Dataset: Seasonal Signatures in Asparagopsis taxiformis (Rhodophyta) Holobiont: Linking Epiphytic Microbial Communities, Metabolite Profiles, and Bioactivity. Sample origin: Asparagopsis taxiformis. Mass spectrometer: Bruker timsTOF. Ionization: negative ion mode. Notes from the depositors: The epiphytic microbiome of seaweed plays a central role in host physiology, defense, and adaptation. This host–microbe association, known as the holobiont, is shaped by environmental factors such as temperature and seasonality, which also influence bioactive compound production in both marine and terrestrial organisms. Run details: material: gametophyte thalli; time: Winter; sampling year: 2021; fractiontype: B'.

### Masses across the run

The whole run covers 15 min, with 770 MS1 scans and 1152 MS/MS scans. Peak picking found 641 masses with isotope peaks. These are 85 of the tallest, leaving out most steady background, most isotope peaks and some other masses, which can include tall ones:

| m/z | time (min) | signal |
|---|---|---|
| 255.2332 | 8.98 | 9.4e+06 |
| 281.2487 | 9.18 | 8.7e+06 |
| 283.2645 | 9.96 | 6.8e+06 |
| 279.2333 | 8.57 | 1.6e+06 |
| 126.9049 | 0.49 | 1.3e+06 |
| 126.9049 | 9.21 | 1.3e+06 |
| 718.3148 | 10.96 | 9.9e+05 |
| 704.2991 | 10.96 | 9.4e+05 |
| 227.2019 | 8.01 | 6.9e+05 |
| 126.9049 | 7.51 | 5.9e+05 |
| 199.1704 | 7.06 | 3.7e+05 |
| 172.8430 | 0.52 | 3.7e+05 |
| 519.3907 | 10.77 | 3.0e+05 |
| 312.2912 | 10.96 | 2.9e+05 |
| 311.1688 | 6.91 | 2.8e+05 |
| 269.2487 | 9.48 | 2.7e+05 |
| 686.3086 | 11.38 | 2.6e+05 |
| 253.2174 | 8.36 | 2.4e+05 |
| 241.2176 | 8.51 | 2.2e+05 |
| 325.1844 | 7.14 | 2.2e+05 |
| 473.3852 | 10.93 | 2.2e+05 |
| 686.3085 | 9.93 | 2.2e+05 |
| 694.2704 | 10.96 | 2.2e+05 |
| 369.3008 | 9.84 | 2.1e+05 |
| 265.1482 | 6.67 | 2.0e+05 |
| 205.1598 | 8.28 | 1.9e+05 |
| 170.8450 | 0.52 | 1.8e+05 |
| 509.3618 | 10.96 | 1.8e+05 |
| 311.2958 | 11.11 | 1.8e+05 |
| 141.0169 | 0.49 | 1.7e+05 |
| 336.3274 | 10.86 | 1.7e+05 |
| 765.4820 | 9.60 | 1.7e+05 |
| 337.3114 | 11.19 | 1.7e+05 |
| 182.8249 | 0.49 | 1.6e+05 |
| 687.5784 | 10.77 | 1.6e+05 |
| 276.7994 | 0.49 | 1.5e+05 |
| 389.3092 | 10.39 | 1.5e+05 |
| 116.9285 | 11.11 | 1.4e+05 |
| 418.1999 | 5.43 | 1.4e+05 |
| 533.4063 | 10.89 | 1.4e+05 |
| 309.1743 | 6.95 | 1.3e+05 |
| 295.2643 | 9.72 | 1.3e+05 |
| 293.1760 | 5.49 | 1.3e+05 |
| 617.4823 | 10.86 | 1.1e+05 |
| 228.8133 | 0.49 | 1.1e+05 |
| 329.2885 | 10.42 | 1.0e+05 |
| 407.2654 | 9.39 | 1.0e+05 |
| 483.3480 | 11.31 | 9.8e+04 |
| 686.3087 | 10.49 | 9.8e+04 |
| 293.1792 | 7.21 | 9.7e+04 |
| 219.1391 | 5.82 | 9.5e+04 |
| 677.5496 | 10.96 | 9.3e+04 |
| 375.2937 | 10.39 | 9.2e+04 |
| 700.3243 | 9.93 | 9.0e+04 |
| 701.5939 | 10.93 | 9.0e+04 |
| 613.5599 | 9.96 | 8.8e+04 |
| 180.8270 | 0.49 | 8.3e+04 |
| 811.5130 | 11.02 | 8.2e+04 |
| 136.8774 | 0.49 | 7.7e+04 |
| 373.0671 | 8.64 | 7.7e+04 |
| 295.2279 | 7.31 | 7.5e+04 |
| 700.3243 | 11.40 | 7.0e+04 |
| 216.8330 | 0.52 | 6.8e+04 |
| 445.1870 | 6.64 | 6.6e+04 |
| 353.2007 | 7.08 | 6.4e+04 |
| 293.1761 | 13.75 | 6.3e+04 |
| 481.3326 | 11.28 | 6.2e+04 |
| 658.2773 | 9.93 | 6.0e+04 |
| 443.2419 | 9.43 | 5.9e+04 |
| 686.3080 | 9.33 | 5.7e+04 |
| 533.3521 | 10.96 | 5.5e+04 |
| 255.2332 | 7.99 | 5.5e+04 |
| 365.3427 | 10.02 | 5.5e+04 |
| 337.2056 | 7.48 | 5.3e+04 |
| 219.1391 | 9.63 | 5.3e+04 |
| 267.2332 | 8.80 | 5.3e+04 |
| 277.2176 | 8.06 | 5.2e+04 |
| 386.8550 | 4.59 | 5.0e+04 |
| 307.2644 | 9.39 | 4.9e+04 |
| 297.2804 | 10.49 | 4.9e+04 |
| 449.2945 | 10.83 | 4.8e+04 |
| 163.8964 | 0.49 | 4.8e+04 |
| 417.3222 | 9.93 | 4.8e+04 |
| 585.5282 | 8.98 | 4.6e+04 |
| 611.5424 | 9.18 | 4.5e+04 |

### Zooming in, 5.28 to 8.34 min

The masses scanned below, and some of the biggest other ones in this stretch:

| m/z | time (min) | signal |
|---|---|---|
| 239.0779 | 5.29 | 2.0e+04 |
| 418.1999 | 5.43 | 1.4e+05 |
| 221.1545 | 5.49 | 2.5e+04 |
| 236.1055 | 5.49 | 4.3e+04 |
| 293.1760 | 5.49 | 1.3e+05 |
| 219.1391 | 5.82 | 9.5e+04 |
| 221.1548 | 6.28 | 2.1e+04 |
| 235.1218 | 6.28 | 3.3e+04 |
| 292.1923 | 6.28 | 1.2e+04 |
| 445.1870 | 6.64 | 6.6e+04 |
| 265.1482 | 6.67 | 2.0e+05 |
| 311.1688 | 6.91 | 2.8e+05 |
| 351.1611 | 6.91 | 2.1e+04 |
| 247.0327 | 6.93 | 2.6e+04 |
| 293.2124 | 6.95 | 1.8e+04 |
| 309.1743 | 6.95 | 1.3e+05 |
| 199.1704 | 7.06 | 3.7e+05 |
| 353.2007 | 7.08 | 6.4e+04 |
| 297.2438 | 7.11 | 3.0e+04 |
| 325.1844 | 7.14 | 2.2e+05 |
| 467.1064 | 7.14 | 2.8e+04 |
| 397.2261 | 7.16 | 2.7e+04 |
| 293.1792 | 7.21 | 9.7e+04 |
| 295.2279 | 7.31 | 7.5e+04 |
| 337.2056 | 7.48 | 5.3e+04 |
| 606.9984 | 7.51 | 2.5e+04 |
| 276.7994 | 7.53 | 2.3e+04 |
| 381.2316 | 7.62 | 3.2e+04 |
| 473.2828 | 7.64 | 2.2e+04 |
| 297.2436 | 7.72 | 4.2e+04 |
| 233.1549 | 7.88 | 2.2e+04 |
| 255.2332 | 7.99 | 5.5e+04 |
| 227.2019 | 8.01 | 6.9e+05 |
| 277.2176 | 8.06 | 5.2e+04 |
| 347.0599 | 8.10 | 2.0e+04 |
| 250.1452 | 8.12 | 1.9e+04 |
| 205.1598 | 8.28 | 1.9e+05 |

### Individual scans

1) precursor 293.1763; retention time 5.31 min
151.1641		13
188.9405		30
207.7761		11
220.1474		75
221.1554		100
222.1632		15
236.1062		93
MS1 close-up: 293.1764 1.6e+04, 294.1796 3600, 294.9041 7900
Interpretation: Ion formula C17H25O4-; adduct and structure open.
Peaks:
236.1062: C13H16O4-•
222.1632: C14H22O2-•
221.1554: C14H21O2- loss of C3H4O2
220.1474: C14H20O2-•

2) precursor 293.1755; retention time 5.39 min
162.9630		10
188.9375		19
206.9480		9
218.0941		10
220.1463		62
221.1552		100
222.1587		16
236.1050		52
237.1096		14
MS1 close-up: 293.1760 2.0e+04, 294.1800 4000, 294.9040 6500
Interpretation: Ion C17H25O4-, likely [M-H]- of C17H26O4; structure open.
Peaks:
236.1050: C13H16O4-•
221.1552: C14H21O2- loss of C3H4O2
220.1463: C14H20O2-•
Ranked candidates for C17H26O4 [M-H]-:
CC(C)(C)C1=CC(O)(CCC(=O)O)C=C(C(C)(C)C)C1=O 0.43
2-(3,5-ditert-butyl-4-hydroxyphenoxy)propanoic acid, CC(Oc1cc(C(C)(C)C)c(O)c(C(C)(C)C)c1)C(=O)O 0.10
other 0.47

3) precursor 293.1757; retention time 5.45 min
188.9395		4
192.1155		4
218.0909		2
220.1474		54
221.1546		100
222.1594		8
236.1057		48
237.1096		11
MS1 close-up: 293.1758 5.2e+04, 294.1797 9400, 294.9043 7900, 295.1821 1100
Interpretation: Ion formula C17H25O4-; adduct and structure open.
Peaks:
236.1057: C13H16O4-•
221.1546: C14H21O2- loss of C3H4O2
220.1474: C14H20O2-•

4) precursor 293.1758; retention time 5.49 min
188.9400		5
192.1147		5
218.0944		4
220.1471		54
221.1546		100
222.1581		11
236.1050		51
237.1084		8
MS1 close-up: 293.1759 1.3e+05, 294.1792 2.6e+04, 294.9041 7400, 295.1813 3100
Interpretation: Ion formula C17H25O4-; adduct and structure open.
Peaks:
236.1050: C13H16O4-•
221.1546: C14H21O2- loss of C3H4O2
220.1471: C14H20O2-•

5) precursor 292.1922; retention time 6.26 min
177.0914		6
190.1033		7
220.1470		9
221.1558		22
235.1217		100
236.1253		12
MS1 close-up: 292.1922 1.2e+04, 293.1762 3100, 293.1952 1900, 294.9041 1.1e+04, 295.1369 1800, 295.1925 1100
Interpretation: Ion C17H26NO3-, likely [M-H]- of C17H27NO3; structure open.
Peaks:
235.1217: C13H17NO3-•
221.1558: C14H21O2- loss of C3H5NO
177.0914: C11H13O2-

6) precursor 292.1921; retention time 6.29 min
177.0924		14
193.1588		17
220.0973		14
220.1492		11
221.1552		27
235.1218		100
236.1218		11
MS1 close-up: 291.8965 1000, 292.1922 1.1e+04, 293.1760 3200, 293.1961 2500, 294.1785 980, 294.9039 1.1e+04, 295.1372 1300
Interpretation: Ion C17H26NO3-, likely [M-H]- of C17H27NO3; structure open.
Peaks:
235.1218: C13H17NO3-•
221.1552: C14H21O2- loss of C3H5NO
220.0973: C12H14NO3- loss of C5H12
177.0924: C11H13O2-

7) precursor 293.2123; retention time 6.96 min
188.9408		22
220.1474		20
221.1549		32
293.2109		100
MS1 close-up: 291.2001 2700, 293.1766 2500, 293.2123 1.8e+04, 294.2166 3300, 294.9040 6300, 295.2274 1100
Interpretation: Ion formula C18H29O3-; adduct and structure open.
Peaks:
293.2109: C18H29O3- (precursor)
221.1549: C14H21O2- loss of C4H8O
220.1474: C14H20O2-•

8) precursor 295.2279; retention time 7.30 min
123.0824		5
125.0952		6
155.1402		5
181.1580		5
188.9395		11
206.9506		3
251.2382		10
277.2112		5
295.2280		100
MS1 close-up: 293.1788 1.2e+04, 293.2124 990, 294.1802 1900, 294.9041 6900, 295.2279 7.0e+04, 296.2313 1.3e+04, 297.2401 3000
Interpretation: Ion formula C18H31O3-; adduct and structure open. This scan alone may not settle the call.

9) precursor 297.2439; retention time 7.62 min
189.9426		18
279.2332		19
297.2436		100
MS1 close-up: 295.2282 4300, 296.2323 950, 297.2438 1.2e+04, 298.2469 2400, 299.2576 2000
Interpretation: Ion C18H33O3-, likely [M-H]- of C18H34O3; structure open. Class: Fatty Acyls. This scan alone may not settle the call.
Peaks:
297.2436: C18H33O3- (precursor)
279.2332: C18H31O2- loss of H2O

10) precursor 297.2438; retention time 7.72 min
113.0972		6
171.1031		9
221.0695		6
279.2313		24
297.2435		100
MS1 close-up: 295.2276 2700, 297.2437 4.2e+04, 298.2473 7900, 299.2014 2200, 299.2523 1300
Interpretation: Ion formula C18H33O3-; adduct and structure open. This scan alone may not settle the call.

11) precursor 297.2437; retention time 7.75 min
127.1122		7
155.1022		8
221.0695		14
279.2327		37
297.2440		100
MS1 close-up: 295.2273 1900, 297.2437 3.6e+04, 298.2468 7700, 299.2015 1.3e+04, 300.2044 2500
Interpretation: Ion C18H33O3-, likely [M-H]- of C18H34O3; structure open.
Peaks:
297.2440: C18H33O3- (precursor)
279.2327: C18H31O2- loss of H2O
127.1122: C8H15O-

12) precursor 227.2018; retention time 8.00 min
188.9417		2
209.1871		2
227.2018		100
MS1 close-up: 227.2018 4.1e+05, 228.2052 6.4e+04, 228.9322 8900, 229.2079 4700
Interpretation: Ion formula C14H27O2-; adduct and structure open. This scan alone may not settle the call.

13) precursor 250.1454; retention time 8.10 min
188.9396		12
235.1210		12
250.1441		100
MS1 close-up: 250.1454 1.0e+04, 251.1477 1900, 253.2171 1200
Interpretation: Ion formula probably C14H20NO3-.
Peaks:
250.1441: C14H20NO3- (precursor)
235.1210: C13H17NO3-•

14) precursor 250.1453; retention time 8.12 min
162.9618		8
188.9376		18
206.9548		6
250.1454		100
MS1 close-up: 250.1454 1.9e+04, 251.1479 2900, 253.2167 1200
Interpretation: Ion formula probably C14H20NO3-. This scan alone may not settle the call.

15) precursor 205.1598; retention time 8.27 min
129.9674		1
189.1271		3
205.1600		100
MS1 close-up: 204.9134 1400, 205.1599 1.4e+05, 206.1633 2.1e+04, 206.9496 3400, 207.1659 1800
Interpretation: Ion formula C14H21O-; adduct and structure open. This scan alone may not settle the call.

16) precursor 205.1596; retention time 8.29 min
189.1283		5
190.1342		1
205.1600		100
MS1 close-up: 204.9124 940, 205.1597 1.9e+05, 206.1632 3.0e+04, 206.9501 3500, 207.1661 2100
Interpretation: Tentatively 2,4-di-tert-Butylphenol, CC(C)(C)c1ccc(O)c(C(C)(C)C)c1 (C14H22O, [M-H]-).
Peaks:
205.1600: C14H21O- (precursor)
189.1283: C13H17O- loss of CH4
Ranked candidates for C14H22O [M-H]-:
2,4-di-tert-Butylphenol, CC(C)(C)c1ccc(O)c(C(C)(C)C)c1 0.54
2,6-Di-tert-butylphenol, CC(C)(C)c1cccc(C(C)(C)C)c1O 0.09
2,5-Di-tert-butylphenol, CC(C)(C)c1ccc(C(C)(C)C)c(O)c1 0.06
other 0.31

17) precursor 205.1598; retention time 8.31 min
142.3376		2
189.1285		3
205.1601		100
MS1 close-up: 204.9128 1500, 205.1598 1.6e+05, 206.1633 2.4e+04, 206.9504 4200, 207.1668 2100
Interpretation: Ion C14H21O-, likely [M-H]- of C14H22O; structure open. Class: Benzene and substituted derivatives. This scan alone may not settle the call.
Peaks:
205.1601: C14H21O- (precursor)
189.1285: C13H17O- loss of CH4
Ranked candidates for C14H22O [M-H]-:
2,4-di-tert-Butylphenol, CC(C)(C)c1ccc(O)c(C(C)(C)C)c1 0.30
2,6-Di-tert-butylphenol, CC(C)(C)c1cccc(C(C)(C)C)c1O 0.17
2,5-Di-tert-butylphenol, CC(C)(C)c1ccc(C(C)(C)C)c(O)c1 0.15
3,5-Di-tert-butylphenol, CC(C)(C)c1cc(O)cc(C(C)(C)C)c1 0.07
3,4-ditert-butylphenol, CC(C)(C)c1ccc(O)cc1C(C)(C)C 0.03
other 0.28

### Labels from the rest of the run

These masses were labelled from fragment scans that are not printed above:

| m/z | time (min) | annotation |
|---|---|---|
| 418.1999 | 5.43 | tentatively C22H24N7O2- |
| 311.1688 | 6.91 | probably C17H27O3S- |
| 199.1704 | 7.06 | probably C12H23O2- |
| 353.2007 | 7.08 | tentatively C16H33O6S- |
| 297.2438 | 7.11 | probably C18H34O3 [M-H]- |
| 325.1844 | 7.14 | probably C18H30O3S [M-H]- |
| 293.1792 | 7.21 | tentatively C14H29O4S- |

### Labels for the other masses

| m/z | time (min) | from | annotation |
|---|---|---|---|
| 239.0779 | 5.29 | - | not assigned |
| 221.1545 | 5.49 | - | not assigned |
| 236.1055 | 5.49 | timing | probably an in-source fragment of the molecule that gives 293.1760 (C17H26O4) |
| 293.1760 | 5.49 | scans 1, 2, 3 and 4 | probably C17H26O4 [M-H]- |
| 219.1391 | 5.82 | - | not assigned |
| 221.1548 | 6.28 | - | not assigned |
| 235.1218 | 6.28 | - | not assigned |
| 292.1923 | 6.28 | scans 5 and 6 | probably C17H27NO3 [M-H]- |
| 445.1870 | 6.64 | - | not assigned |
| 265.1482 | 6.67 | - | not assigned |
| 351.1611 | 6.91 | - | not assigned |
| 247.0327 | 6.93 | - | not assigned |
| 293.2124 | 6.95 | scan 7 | C18H29O3- |
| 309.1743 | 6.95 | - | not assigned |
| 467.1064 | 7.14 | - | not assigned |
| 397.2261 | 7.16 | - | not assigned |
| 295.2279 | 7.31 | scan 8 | probably C18H31O3- |
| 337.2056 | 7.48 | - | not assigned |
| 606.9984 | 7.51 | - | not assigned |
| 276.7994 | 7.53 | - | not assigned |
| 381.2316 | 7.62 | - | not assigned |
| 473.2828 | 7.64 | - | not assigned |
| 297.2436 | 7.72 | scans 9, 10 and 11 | probably C18H34O3 [M-H]- |
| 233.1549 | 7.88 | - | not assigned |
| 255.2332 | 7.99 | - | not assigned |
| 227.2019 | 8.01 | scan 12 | probably C14H27O2- |
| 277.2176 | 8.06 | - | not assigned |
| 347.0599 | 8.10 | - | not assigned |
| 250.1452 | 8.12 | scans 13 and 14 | tentatively C14H20NO3- |
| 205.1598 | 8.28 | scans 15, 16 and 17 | tentatively 2,4-di-tert-Butylphenol, C14H22O [M-H]-, usually a lab contaminant |

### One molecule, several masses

- At 5.49 min, 2 masses probably come from one molecule, C17H26O4: 293.1760 [M-H]- and 236.1055 fragment.